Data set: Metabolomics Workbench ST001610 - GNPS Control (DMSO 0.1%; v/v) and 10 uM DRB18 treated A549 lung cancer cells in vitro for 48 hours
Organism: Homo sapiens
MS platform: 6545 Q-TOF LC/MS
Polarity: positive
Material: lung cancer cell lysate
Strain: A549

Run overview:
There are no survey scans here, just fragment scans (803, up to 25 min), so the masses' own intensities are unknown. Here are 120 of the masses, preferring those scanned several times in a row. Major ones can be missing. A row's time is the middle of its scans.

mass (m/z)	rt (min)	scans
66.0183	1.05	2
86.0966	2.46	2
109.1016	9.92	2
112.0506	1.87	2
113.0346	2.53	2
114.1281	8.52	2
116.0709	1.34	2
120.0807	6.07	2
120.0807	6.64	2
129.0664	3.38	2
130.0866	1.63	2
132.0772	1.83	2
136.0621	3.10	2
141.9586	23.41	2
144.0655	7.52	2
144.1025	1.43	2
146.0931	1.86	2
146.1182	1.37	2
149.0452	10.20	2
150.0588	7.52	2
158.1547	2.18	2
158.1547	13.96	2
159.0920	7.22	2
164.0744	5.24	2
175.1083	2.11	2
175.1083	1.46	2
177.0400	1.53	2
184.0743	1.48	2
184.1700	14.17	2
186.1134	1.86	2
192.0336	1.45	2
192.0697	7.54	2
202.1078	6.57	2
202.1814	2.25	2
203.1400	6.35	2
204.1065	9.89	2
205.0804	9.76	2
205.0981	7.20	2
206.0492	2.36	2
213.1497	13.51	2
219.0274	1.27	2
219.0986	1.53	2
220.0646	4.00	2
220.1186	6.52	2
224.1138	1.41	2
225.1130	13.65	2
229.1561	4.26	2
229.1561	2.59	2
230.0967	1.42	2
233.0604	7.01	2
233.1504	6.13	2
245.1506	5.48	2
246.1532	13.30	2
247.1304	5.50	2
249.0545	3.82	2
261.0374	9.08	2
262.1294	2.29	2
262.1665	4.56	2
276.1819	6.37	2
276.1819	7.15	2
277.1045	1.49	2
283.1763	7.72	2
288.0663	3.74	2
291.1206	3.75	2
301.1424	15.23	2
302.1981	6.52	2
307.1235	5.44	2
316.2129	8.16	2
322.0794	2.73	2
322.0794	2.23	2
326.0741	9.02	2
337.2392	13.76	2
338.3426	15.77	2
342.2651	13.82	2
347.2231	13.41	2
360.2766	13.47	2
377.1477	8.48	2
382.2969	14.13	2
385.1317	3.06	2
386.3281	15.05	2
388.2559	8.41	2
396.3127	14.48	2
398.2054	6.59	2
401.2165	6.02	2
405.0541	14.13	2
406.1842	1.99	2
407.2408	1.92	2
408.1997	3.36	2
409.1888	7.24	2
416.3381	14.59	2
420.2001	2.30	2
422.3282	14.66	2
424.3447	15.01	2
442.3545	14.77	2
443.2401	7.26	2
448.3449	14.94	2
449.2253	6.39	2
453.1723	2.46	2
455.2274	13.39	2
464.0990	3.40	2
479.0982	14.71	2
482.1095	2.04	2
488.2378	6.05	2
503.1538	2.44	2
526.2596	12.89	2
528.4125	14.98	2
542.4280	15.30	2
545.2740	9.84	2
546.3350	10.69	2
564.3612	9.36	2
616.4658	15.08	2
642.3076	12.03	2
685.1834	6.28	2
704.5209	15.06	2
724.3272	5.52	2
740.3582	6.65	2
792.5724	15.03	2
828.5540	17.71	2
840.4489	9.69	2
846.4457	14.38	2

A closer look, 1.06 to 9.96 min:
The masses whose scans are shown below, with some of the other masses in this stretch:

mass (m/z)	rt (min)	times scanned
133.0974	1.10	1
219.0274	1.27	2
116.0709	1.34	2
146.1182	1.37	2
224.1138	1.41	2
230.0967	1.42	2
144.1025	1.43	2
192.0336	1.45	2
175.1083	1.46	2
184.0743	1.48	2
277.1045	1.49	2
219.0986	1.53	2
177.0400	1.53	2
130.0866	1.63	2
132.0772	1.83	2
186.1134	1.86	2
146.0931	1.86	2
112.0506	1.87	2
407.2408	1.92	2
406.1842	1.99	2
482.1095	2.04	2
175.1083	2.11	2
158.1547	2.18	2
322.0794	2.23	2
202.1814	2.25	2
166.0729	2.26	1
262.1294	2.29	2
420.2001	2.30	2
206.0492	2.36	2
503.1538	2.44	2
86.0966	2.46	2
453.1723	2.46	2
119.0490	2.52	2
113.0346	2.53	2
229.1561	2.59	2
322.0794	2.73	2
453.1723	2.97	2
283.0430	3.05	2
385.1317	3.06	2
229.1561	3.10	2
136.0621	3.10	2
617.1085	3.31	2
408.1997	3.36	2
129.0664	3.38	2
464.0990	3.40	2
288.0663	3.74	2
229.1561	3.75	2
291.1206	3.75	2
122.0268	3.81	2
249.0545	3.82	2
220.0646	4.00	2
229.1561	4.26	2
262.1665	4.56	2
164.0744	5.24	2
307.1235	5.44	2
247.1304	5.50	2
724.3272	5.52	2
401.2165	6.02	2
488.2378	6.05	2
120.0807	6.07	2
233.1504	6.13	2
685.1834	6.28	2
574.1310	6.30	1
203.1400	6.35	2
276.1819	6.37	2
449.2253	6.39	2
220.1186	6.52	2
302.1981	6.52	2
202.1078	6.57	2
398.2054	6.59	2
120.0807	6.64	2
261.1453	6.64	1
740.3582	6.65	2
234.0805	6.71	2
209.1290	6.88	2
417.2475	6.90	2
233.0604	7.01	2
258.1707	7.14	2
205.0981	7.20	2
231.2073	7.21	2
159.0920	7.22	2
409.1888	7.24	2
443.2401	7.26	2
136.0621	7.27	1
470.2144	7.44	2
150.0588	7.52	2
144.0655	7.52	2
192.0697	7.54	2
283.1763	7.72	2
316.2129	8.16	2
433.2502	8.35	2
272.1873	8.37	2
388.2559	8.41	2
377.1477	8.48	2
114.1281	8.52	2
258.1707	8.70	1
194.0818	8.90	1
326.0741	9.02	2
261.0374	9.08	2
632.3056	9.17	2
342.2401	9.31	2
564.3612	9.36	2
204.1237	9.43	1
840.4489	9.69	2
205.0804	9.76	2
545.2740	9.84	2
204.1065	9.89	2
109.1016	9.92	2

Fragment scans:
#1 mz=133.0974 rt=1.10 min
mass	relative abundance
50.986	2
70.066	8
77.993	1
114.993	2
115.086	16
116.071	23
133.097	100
Likely Ornithine, NCCCC(N)C(=O)O (C5H12N2O2, [M+H]+). Class: Carboxylic acids and derivatives.
Structure candidates for C5H12N2O2 [M+H]+, most likely first: Ornithine, NCCCC(N)C(=O)O: 0.78; other: 0.22
Peaks: 70.066 = C4H8N+ loss of CH5NO2; 115.086 = C5H11N2O+ loss of H2O; 116.071 = C5H10NO2+ loss of NH3; 133.097 = C5H13N2O2+ precursor

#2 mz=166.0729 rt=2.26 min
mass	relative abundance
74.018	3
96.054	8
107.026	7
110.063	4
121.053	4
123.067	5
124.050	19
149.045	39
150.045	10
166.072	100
Neutral losses: NH3 to 149.045, HNCO to 123.067. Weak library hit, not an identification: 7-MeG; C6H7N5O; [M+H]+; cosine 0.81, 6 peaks.

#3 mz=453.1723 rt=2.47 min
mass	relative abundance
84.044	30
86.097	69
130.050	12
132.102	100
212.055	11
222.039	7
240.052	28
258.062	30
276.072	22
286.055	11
Ion formula probably C17H29N2O12+.
Peaks: 84.044 = C4H6NO+; 86.097 = C5H12N+; 130.050 = C5H8NO3+; 132.102 = C6H14NO2+; 212.055 = C9H10NO5+; 222.039 = C10H8NO5+; 240.052 = C13H8N2O3+•; 258.062 = C10H12NO7+; 276.072 = C10H14NO8+

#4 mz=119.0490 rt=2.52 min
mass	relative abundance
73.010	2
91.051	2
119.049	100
Ion formula probably C8H7O+. A better scan would help confirm this.

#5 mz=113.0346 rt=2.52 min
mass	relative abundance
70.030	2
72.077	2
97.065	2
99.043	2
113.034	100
Ion formula probably C4H5N2O2+.

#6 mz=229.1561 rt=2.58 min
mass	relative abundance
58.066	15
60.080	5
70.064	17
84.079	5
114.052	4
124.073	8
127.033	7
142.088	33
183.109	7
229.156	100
By mass alone: 58.066 C3H8N+.

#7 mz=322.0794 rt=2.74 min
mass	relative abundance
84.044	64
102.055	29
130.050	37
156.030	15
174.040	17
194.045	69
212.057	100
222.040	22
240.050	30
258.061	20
Likely formula C11H15NO10 ([M+H]+, ion C11H16NO10+). Class: Carboxylic acids and derivatives.
Peaks: 84.044 = C4H6NO+; 102.055 = C4H8NO2+; 130.050 = C5H8NO3+; 156.030 = C6H6NO4+; 174.040 = C6H8NO5+; 194.045 = C9H8NO4+; 222.040 = C10H8NO5+; 240.050 = C10H10NO6+; 258.061 = C10H12NO7+ loss of CH2O2 + H2O

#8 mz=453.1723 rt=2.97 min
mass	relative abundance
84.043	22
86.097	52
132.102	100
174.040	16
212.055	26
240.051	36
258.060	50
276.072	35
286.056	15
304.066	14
Ion formula probably C17H29N2O12+. Class: Carboxylic acids and derivatives.
Peaks: 84.043 = C4H6NO+; 86.097 = C5H12N+; 132.102 = C6H14NO2+; 174.040 = C6H8NO5+; 212.055 = C9H10NO5+; 240.051 = C10H10NO6+; 258.060 = C10H12NO7+; 276.072 = C10H14NO8+; 304.066 = C11H14NO9+

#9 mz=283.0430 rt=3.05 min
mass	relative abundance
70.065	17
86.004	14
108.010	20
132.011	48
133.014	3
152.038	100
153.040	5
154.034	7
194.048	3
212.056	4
By mass alone: 70.065 C4H8N+. Candidate ion formulas, none certain: C8H15N2O5S2+ 0.46.

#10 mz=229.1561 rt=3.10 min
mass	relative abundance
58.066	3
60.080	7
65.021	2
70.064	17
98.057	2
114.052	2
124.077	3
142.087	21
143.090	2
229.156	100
By mass alone: 142.087 C7H12NO2+, 60.080 C3H10N+, 58.066 C3H8N+. Candidate ion formulas, none certain: C11H21N2O3+ 0.34.

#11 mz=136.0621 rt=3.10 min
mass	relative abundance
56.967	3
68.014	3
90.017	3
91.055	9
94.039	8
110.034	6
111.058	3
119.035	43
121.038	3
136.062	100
The ion is C5H6N5+. A better scan would help confirm this.
Peaks: 94.039 = C4H4N3+ loss of CH2N2; 119.035 = C5H3N4+ loss of NH3; 136.062 = C5H6N5+ precursor

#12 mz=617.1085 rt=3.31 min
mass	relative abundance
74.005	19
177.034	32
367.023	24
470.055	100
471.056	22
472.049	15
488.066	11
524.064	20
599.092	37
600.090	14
Neutral losses: H2O to 599.092.

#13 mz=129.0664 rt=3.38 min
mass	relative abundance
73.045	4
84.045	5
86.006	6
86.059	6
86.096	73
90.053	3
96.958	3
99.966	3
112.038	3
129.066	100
Ion formula probably C5H9N2O2+. The call may need more than this one scan.

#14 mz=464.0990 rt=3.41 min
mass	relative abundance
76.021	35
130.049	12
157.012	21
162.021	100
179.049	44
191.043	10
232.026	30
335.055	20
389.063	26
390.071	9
Neutral losses: C2H5NO2 to 389.063, C5H7NO3 to 335.055. By mass alone: 130.049 C5H8NO3+. Candidate ion formulas, none certain: C16H22N3O11S+ 0.09.

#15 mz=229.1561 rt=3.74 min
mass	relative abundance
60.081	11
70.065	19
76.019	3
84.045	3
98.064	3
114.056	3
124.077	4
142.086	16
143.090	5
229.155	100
Tentatively Tmap, CC(C(=O)N1CCCC1C(=O)[O-])[N+](C)(C)C (C11H21N2O3, [M]+). Class: Carboxylic acids and derivatives.
Structure candidates for C11H20N2O3 [M]+, most likely first: Tmap, CC(C(=O)N1CCCC1C(=O)[O-])[N+](C)(C)C: 0.67; other: 0.33
Peaks: 60.081 = C3H10N+; 70.065 = C4H8N+; 84.045 = C4H6NO+; 114.056 = C5H8NO2+; 142.086 = C7H12NO2+ loss of C4H9NO; 229.155 = C11H21N2O3+ precursor

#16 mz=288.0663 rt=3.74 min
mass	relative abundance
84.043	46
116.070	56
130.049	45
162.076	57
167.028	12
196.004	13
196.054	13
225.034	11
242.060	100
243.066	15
Likely formula C10H13N3O5S ([M+H]+, ion C10H14N3O5S+).
Structure candidates for C10H13N3O5S [M+H]+, most likely first: 2-(1,3-thiazol-2-ylcarbamoylamino)hexanedioic acid, O=C(O)CCCC(NC(=O)Nc1nccs1)C(=O)O: 0.07; COC(=O)CCC(NC(=O)Nc1nccs1)C(=O)O: 0.05; other: 0.88
Peaks: 84.043 = C4H6NO+; 116.070 = C5H10NO2+; 130.049 = C5H8NO3+; 162.076 = C6H12NO4+; 167.028 = C7H7N2OS+; 196.054 = C8H10N3OS+ loss of C2H4O4; 242.060 = C9H12N3O3S+ loss of CH2O2

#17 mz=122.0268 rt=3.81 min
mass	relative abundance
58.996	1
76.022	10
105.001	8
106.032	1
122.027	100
Likely formula C3H7NO2S ([M+H]+, ion C3H8NO2S+).
Structure candidates for C3H7NO2S [M+H]+, most likely first: Cysteine, NC(CS)C(=O)O: 0.15; other: 0.85
Peaks: 76.022 = C2H6NS+ loss of CH2O2; 105.001 = C3H5O2S+ loss of NH3; 122.027 = C3H8NO2S+ precursor

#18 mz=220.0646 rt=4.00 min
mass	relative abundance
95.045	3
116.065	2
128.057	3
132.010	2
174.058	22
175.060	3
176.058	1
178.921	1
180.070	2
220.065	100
Likely formula C8H13NO4S ([M+H]+, ion C8H14NO4S+). Class: Carboxylic acids and derivatives.
Peaks: 132.010 = C4H6NO2S+ loss of C4H8O2; 174.058 = C7H12NO2S+ loss of CH2O2; 220.065 = C8H14NO4S+ precursor

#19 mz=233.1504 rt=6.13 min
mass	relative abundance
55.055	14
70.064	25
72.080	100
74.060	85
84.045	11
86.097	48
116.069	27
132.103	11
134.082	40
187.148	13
Likely formula C10H20N2O4 ([M+H]+, ion C10H21N2O4+). Class: Carboxylic acids and derivatives.
Peaks: 55.055 = C4H7+; 70.064 = C4H8N+; 72.080 = C4H10N+; 74.060 = C3H8NO+; 84.045 = C4H6NO+; 86.097 = C5H12N+; 132.103 = C6H14NO2+; 134.082 = C5H12NO3+ loss of C5H9NO

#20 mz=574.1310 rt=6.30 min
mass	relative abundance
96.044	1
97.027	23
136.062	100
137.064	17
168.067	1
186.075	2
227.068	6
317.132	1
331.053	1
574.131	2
Likely formula C19H24N7O12P ([M+H]+, ion C19H25N7O12P+).
Structure candidates for C19H24N7O12P [M+H]+, most likely first: Nc1ncnc2c1ncn2C1OC(CO)C(OP(=O)(O)OCC2OC(n3ccc(=O)[nH]c3=O)C(O)C2O)C1O: 0.25; Uridylyladenosine, Nc1ncnc2c1ncn2C1OC(COP(=O)(O)OC2C(CO)OC(n3ccc(=O)[nH]c3=O)C2O)C(O)C1O: 0.17; other: 0.58
Peaks: 97.027 = C5H5O2+; 136.062 = C5H6N5+; 574.131 = C19H25N7O12P+ precursor

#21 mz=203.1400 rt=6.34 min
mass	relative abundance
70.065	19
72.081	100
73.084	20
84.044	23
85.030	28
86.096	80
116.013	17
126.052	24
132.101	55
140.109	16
Likely formula C9H18N2O3 ([M+H]+, ion C9H19N2O3+). Class: Carboxylic acids and derivatives.
Structure candidates for C9H18N2O3 [M+H]+, most likely first: Ala-Ile, CCC(C)C(NC(=O)C(C)N)C(=O)O: 0.24; Ala-Leu, CC(C)CC(NC(=O)C(C)N)C(=O)O: 0.06; 2-(3-aminopropanoylamino)-3-methylpentanoic acid, CCC(C)C(NC(=O)CCN)C(=O)O: 0.03; other: 0.67
Peaks: 70.065 = C4H8N+; 72.081 = C4H10N+; 84.044 = C4H6NO+; 86.096 = C5H12N+; 132.101 = C6H14NO2+ loss of C3H5NO

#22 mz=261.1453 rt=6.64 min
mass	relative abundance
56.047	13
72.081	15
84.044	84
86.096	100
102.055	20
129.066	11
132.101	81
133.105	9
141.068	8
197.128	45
Likely formula C11H20N2O5 ([M+H]+, ion C11H21N2O5+). Class: Carboxylic acids and derivatives.
Structure candidates for C11H20N2O5 [M+H]+, most likely first: Glu-Leu, CC(C)CC(NC(=O)C(N)CCC(=O)O)C(=O)O: 0.50; glutamylisoleucine, CCC(C)C(NC(=O)C(N)CCC(=O)O)C(=O)O: 0.04; other: 0.46
Peaks: 72.081 = C4H10N+; 84.044 = C4H6NO+; 86.096 = C5H12N+; 102.055 = C4H8NO2+; 129.066 = C5H9N2O2+; 132.101 = C6H14NO2+; 197.128 = C10H17N2O2+ loss of CH2O2 + H2O

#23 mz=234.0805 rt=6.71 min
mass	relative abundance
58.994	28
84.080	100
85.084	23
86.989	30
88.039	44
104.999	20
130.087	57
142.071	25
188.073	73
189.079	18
Likely formula C9H15NO4S ([M+H]+, ion C9H16NO4S+). Class: Carboxylic acids and derivatives.
Structure candidates for C9H15NO4S [M+H]+, most likely first: CC(C)CC1(C(=O)O)NC(C(=O)O)CS1 (in silico): 0.16; other: 0.84
Peaks: 58.994 = C2H3S+; 84.080 = C5H10N+; 86.989 = C3H3OS+; 88.039 = C3H6NO2+; 130.087 = C6H12NO2+; 188.073 = C8H14NO2S+ loss of CH2O2

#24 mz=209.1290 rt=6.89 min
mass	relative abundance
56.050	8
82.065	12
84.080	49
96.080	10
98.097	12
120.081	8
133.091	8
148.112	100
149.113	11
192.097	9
The ion is C11H17N2O2+.
Peaks: 56.050 = C3H6N+; 82.065 = C5H8N+; 84.080 = C5H10N+; 96.080 = C6H10N+; 98.097 = C6H12N+; 120.081 = C8H10N+ loss of C3H7NO2; 148.112 = C10H14N+ loss of CH3NO2

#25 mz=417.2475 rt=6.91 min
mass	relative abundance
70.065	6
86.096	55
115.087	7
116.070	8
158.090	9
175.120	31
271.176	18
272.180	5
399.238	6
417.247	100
Level 3: related to the [M+H]+ ion of isoleucylarginine, CCC(C)C(N)C(=O)NC(CCCN=C(N)N)C(=O)O, with +C5H7NO3 (+129.0426 Da). That gives C17H32N6O6 ([M+H]+). Treat the relationship as a lead only.
Peaks: 70.065 = C4H8N+; 86.096 = C5H12N+; 115.087 = C5H11N2O+; 116.070 = C5H10NO2+; 271.176 = C12H23N4O3+; 417.247 = C17H33N6O6+ precursor

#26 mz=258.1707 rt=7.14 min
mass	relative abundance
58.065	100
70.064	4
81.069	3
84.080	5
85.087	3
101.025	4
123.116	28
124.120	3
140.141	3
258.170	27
The ion is C13H24NO4+. This ion alone may not settle the call.
Peaks: 58.065 = C3H8N+; 84.080 = C5H10N+; 123.116 = C9H15+; 258.170 = C13H24NO4+ precursor

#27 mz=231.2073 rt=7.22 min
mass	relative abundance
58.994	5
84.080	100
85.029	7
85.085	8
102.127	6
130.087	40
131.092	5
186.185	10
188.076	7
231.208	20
Ion formula probably C12H27N2O2+. The call may need more than this one scan.
Structure candidates for C12H26N2O2 [M+H]+, most likely first: 2-amino-6-(dipropylamino)hexanoic acid, CCCN(CCC)CCCCC(N)C(=O)O: 0.15; 2-amino-6-(hexylamino)hexanoic acid, CCCCCCNCCCCC(N)C(=O)O: 0.14; other: 0.71
Peaks: 84.080 = C5H10N+; 102.127 = C6H16N+; 130.087 = C6H12NO2+; 186.185 = C11H24NO+ loss of CH3NO; 231.208 = C12H27N2O2+ precursor

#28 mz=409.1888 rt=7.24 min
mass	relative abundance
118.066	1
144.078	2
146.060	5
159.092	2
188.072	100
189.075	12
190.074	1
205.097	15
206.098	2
The ion is C22H25N4O4+.
Peaks: 146.060 = C9H8NO+; 188.072 = C11H10NO2+; 205.097 = C11H13N2O2+

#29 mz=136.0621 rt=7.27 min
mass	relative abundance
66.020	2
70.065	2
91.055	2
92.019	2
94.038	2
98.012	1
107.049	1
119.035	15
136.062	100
The ion is C5H6N5+. Class: Imidazopyrimidines.
Peaks: 119.035 = C5H3N4+ loss of NH3; 136.062 = C5H6N5+ precursor

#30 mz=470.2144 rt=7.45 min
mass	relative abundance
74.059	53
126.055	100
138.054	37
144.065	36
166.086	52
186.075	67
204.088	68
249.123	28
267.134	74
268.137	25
Likely formula C21H31N3O9 ([M+H]+, ion C21H32N3O9+). Class: Carboxylic acids and derivatives.
Structure candidates for C21H31N3O9 [M+H]+, most likely first: CC(=O)NC1C(OC(C)C(N)C(=O)NC(Cc2ccccc2)C(=O)O)OC(CO)C(O)C1O (in silico): 0.22; other: 0.78
Peaks: 74.059 = C3H8NO+; 126.055 = C6H8NO2+; 138.054 = C7H8NO2+; 144.065 = C6H10NO3+; 166.086 = C9H12NO2+; 186.075 = C8H12NO4+; 204.088 = C11H12N2O2+•; 249.123 = C13H17N2O3+; 267.134 = C13H19N2O4+

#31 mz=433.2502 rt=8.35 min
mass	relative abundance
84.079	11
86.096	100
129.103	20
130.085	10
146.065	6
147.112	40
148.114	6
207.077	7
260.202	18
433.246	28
Likely formula C19H36N4O5S ([M+H]+, ion C19H37N4O5S+). Class: Polypeptides.
Peaks: 86.096 = C5H12N+; 147.112 = C6H15N2O2+; 207.077 = C10H11N2O3+; 433.246 = C19H37N4O5S+ precursor

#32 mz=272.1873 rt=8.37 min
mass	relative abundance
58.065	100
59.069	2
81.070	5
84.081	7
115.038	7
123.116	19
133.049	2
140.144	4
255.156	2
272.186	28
Likely formula C14H25NO4 ([M+H]+, ion C14H26NO4+). Class: Fatty Acyls.
Structure candidates for C14H25NO4 [M+H]+, most likely first: COC(=O)CCC(=O)OC1CC(C)(C)NC(C)(C)C1: 0.25; CC1(C)CC(OC(=O)CCCC(=O)O)CC(C)(C)N1: 0.23; CC(CC(=O)OC1CC(C)(C)NC(C)(C)C1)C(=O)O: 0.04; other: 0.48
Peaks: 58.065 = C3H8N+; 81.070 = C6H9+; 84.081 = C5H10N+; 115.038 = C5H7O3+; 123.116 = C9H15+; 140.144 = C9H18N+; 272.186 = C14H26NO4+ precursor

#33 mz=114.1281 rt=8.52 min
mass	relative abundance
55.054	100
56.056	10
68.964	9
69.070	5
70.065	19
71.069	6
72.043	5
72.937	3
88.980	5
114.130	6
The ion is C7H16N+. May be an in-source fragment.
Peaks: 55.054 = C4H7+ loss of C3H9N; 69.070 = C5H9+ loss of C2H7N; 70.065 = C4H8N+ loss of C3H8

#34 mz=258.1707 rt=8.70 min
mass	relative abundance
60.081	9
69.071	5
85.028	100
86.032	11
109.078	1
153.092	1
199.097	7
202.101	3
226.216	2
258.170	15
Level 3: CAR 6:1 | C13H23NO4 | [M+H]+.
Peaks: 60.081 = C3H10N+; 85.028 = C4H5O2+; 199.097 = C10H15O4+ loss of C3H9N; 258.170 = C13H24NO4+ precursor

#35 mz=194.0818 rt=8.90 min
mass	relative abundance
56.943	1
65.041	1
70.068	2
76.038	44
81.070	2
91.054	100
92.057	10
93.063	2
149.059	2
Best structure, with high confidence: Phenylacetylglycine, O=C(O)CNC(=O)Cc1ccccc1 (C10H11NO3, [M+H]+). Class: Carboxylic acids and derivatives.
Structure candidates for C10H11NO3 [M+H]+, most likely first: Phenylacetylglycine, O=C(O)CNC(=O)Cc1ccccc1: 0.91; other: 0.09
Peaks: 76.038 = C2H6NO2+; 91.054 = C7H7+ benzyl/tropylium

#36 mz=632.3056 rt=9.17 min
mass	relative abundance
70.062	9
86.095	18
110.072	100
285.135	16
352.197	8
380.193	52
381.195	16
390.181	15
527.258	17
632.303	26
Likely formula C29H41N7O9 ([M+H]+, ion C29H42N7O9+).
Peaks: 86.095 = C5H12N+; 110.072 = C5H8N3+; 390.181 = C23H24N3O3+; 632.303 = C29H42N7O9+ precursor

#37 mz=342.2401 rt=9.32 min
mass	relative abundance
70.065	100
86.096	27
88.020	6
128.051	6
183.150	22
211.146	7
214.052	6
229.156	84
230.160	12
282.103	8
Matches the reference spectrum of diprotin A. Formula C17H31N3O4, ion [M+H]+, structure CCC(C)C(N)C(=O)N1CCCC1C(=O)NC(C(=O)O)C(C)CC. Isomers are not excluded.
Peaks: 70.065 = C4H8N+; 86.096 = C5H12N+; 183.150 = C10H19N2O+; 229.156 = C11H21N2O3+

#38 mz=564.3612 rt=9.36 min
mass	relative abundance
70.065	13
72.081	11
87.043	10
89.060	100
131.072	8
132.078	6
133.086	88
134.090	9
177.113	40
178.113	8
The ion is C24H54NO13+.
Peaks: 87.043 = C4H7O2+; 89.060 = C4H9O2+; 133.086 = C6H13O3+; 177.113 = C8H17O4+

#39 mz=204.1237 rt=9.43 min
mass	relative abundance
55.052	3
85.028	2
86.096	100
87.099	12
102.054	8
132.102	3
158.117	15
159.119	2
The ion is C9H18NO4+. Class: Carboxylic acids and derivatives.
Peaks: 86.096 = C5H12N+; 102.054 = C4H8NO2+; 158.117 = C8H16NO2+ loss of CH2O2

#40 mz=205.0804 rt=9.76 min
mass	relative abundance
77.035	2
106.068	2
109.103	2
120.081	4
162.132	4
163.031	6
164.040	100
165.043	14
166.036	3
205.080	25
Likely formula C11H12N2S ([M+H]+, ion C11H13N2S+).
Peaks: 164.040 = C8H8N2S+•; 205.080 = C11H13N2S+ precursor

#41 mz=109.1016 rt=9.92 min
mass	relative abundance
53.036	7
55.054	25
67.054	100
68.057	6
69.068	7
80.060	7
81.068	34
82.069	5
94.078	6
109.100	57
The ion is C8H13+.
Peaks: 55.054 = C4H7+ loss of C4H6; 67.054 = C5H7+ loss of C3H6; 109.100 = C8H13+ precursor

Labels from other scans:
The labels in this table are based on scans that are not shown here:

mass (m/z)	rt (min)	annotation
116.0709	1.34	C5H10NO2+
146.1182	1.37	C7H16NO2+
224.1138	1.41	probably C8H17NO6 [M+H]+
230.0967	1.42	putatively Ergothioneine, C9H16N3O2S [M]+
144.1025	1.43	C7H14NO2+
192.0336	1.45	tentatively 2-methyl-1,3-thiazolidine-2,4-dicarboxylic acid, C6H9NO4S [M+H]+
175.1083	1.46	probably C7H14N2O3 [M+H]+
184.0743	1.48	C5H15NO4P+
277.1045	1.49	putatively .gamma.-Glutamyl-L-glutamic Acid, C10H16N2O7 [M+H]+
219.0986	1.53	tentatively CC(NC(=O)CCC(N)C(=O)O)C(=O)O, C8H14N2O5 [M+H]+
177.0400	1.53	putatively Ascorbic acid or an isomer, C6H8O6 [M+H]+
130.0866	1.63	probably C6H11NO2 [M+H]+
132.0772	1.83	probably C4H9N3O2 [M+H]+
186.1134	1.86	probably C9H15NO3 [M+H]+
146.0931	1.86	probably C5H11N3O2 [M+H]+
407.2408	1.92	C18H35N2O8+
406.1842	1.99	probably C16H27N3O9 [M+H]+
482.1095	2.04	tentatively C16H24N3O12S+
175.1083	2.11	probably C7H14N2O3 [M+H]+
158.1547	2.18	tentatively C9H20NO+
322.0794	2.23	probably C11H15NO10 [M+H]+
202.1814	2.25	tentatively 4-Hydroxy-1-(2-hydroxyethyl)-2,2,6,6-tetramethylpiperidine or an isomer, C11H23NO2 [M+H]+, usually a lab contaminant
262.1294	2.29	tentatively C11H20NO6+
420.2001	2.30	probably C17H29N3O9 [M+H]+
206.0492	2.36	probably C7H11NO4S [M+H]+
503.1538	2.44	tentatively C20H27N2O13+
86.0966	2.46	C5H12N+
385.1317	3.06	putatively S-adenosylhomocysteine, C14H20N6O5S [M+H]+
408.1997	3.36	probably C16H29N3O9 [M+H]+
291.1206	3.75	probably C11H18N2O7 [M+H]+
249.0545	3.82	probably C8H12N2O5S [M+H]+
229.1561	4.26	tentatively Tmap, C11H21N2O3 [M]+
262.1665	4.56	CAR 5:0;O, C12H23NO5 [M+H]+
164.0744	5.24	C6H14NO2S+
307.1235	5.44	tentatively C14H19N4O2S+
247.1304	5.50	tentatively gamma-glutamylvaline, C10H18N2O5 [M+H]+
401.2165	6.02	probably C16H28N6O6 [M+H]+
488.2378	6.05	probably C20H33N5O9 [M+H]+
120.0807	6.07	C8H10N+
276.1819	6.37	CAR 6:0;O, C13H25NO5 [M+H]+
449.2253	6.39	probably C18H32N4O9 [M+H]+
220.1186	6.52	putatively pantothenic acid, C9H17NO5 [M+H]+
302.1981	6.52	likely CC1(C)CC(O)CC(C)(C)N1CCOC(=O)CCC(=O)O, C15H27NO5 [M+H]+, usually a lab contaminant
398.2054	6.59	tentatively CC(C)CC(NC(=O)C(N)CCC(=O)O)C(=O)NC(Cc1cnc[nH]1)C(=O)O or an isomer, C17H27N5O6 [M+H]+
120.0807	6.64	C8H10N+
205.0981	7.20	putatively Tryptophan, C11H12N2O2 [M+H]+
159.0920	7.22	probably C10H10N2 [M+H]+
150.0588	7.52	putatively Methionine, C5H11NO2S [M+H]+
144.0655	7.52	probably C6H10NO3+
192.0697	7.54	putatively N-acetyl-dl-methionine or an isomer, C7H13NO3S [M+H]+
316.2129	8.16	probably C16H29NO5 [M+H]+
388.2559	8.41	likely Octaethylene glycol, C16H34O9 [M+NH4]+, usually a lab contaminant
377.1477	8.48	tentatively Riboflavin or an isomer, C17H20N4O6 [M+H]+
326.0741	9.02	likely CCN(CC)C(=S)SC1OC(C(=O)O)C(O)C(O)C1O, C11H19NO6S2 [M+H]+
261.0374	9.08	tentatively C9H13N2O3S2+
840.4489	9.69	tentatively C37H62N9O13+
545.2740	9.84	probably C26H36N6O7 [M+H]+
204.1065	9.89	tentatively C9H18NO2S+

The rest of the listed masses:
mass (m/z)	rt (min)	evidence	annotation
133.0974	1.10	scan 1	likely Ornithine, C5H12N2O2 [M+H]+
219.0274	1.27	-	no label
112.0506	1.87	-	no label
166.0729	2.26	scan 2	no label
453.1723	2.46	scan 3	tentatively C17H29N2O12+
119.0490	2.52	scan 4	tentatively C8H7O+
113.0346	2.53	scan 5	tentatively C4H5N2O2+
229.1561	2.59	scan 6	no label
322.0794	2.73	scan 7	probably C11H15NO10 [M+H]+
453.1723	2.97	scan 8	tentatively C17H29N2O12+
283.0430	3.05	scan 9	no label
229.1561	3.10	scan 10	no label
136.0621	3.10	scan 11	probably C5H6N5+
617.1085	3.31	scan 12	no label
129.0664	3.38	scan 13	tentatively C5H9N2O2+
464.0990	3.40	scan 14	no label
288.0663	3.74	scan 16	probably C10H13N3O5S [M+H]+
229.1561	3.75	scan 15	tentatively Tmap, C11H21N2O3 [M]+
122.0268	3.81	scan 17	probably C3H7NO2S [M+H]+
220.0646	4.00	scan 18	probably C8H13NO4S [M+H]+
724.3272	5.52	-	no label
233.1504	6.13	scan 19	probably C10H20N2O4 [M+H]+
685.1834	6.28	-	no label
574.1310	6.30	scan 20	probably C19H24N7O12P [M+H]+
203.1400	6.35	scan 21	probably C9H18N2O3 [M+H]+
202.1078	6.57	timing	probably [M+H-H2O]+ of the molecule that gives 220.1186 (putatively pantothenic acid)
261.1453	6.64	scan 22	probably C11H20N2O5 [M+H]+
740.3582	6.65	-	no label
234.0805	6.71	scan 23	probably C9H15NO4S [M+H]+
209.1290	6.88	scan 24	C11H17N2O2+
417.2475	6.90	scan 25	probably C17H32N6O6 [M+H]+
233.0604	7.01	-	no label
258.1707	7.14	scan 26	probably C13H24NO4+
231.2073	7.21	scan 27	tentatively C12H27N2O2+
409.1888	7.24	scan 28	C22H25N4O4+
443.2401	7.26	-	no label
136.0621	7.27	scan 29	C5H6N5+
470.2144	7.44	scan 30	probably C21H31N3O9 [M+H]+
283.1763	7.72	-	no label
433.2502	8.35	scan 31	probably C19H36N4O5S [M+H]+
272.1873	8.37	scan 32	probably C14H25NO4 [M+H]+
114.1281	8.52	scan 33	probably C7H16N+
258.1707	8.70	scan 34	CAR 6:1, C13H23NO4 [M+H]+
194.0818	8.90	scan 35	Phenylacetylglycine, C10H11NO3 [M+H]+
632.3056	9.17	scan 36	probably C29H41N7O9 [M+H]+
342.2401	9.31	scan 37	putatively diprotin A or an isomer, C17H31N3O4 [M+H]+
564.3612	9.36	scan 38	C24H54NO13+
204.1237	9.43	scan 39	C9H18NO4+
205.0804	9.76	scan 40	probably C11H12N2S [M+H]+
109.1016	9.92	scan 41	C8H13+

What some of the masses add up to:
- At 6.52 min, 2 masses probably come from one molecule, putatively pantothenic acid (C9H17NO5): 220.1186 [M+H]+ and 202.1078 [M+H-H2O]+.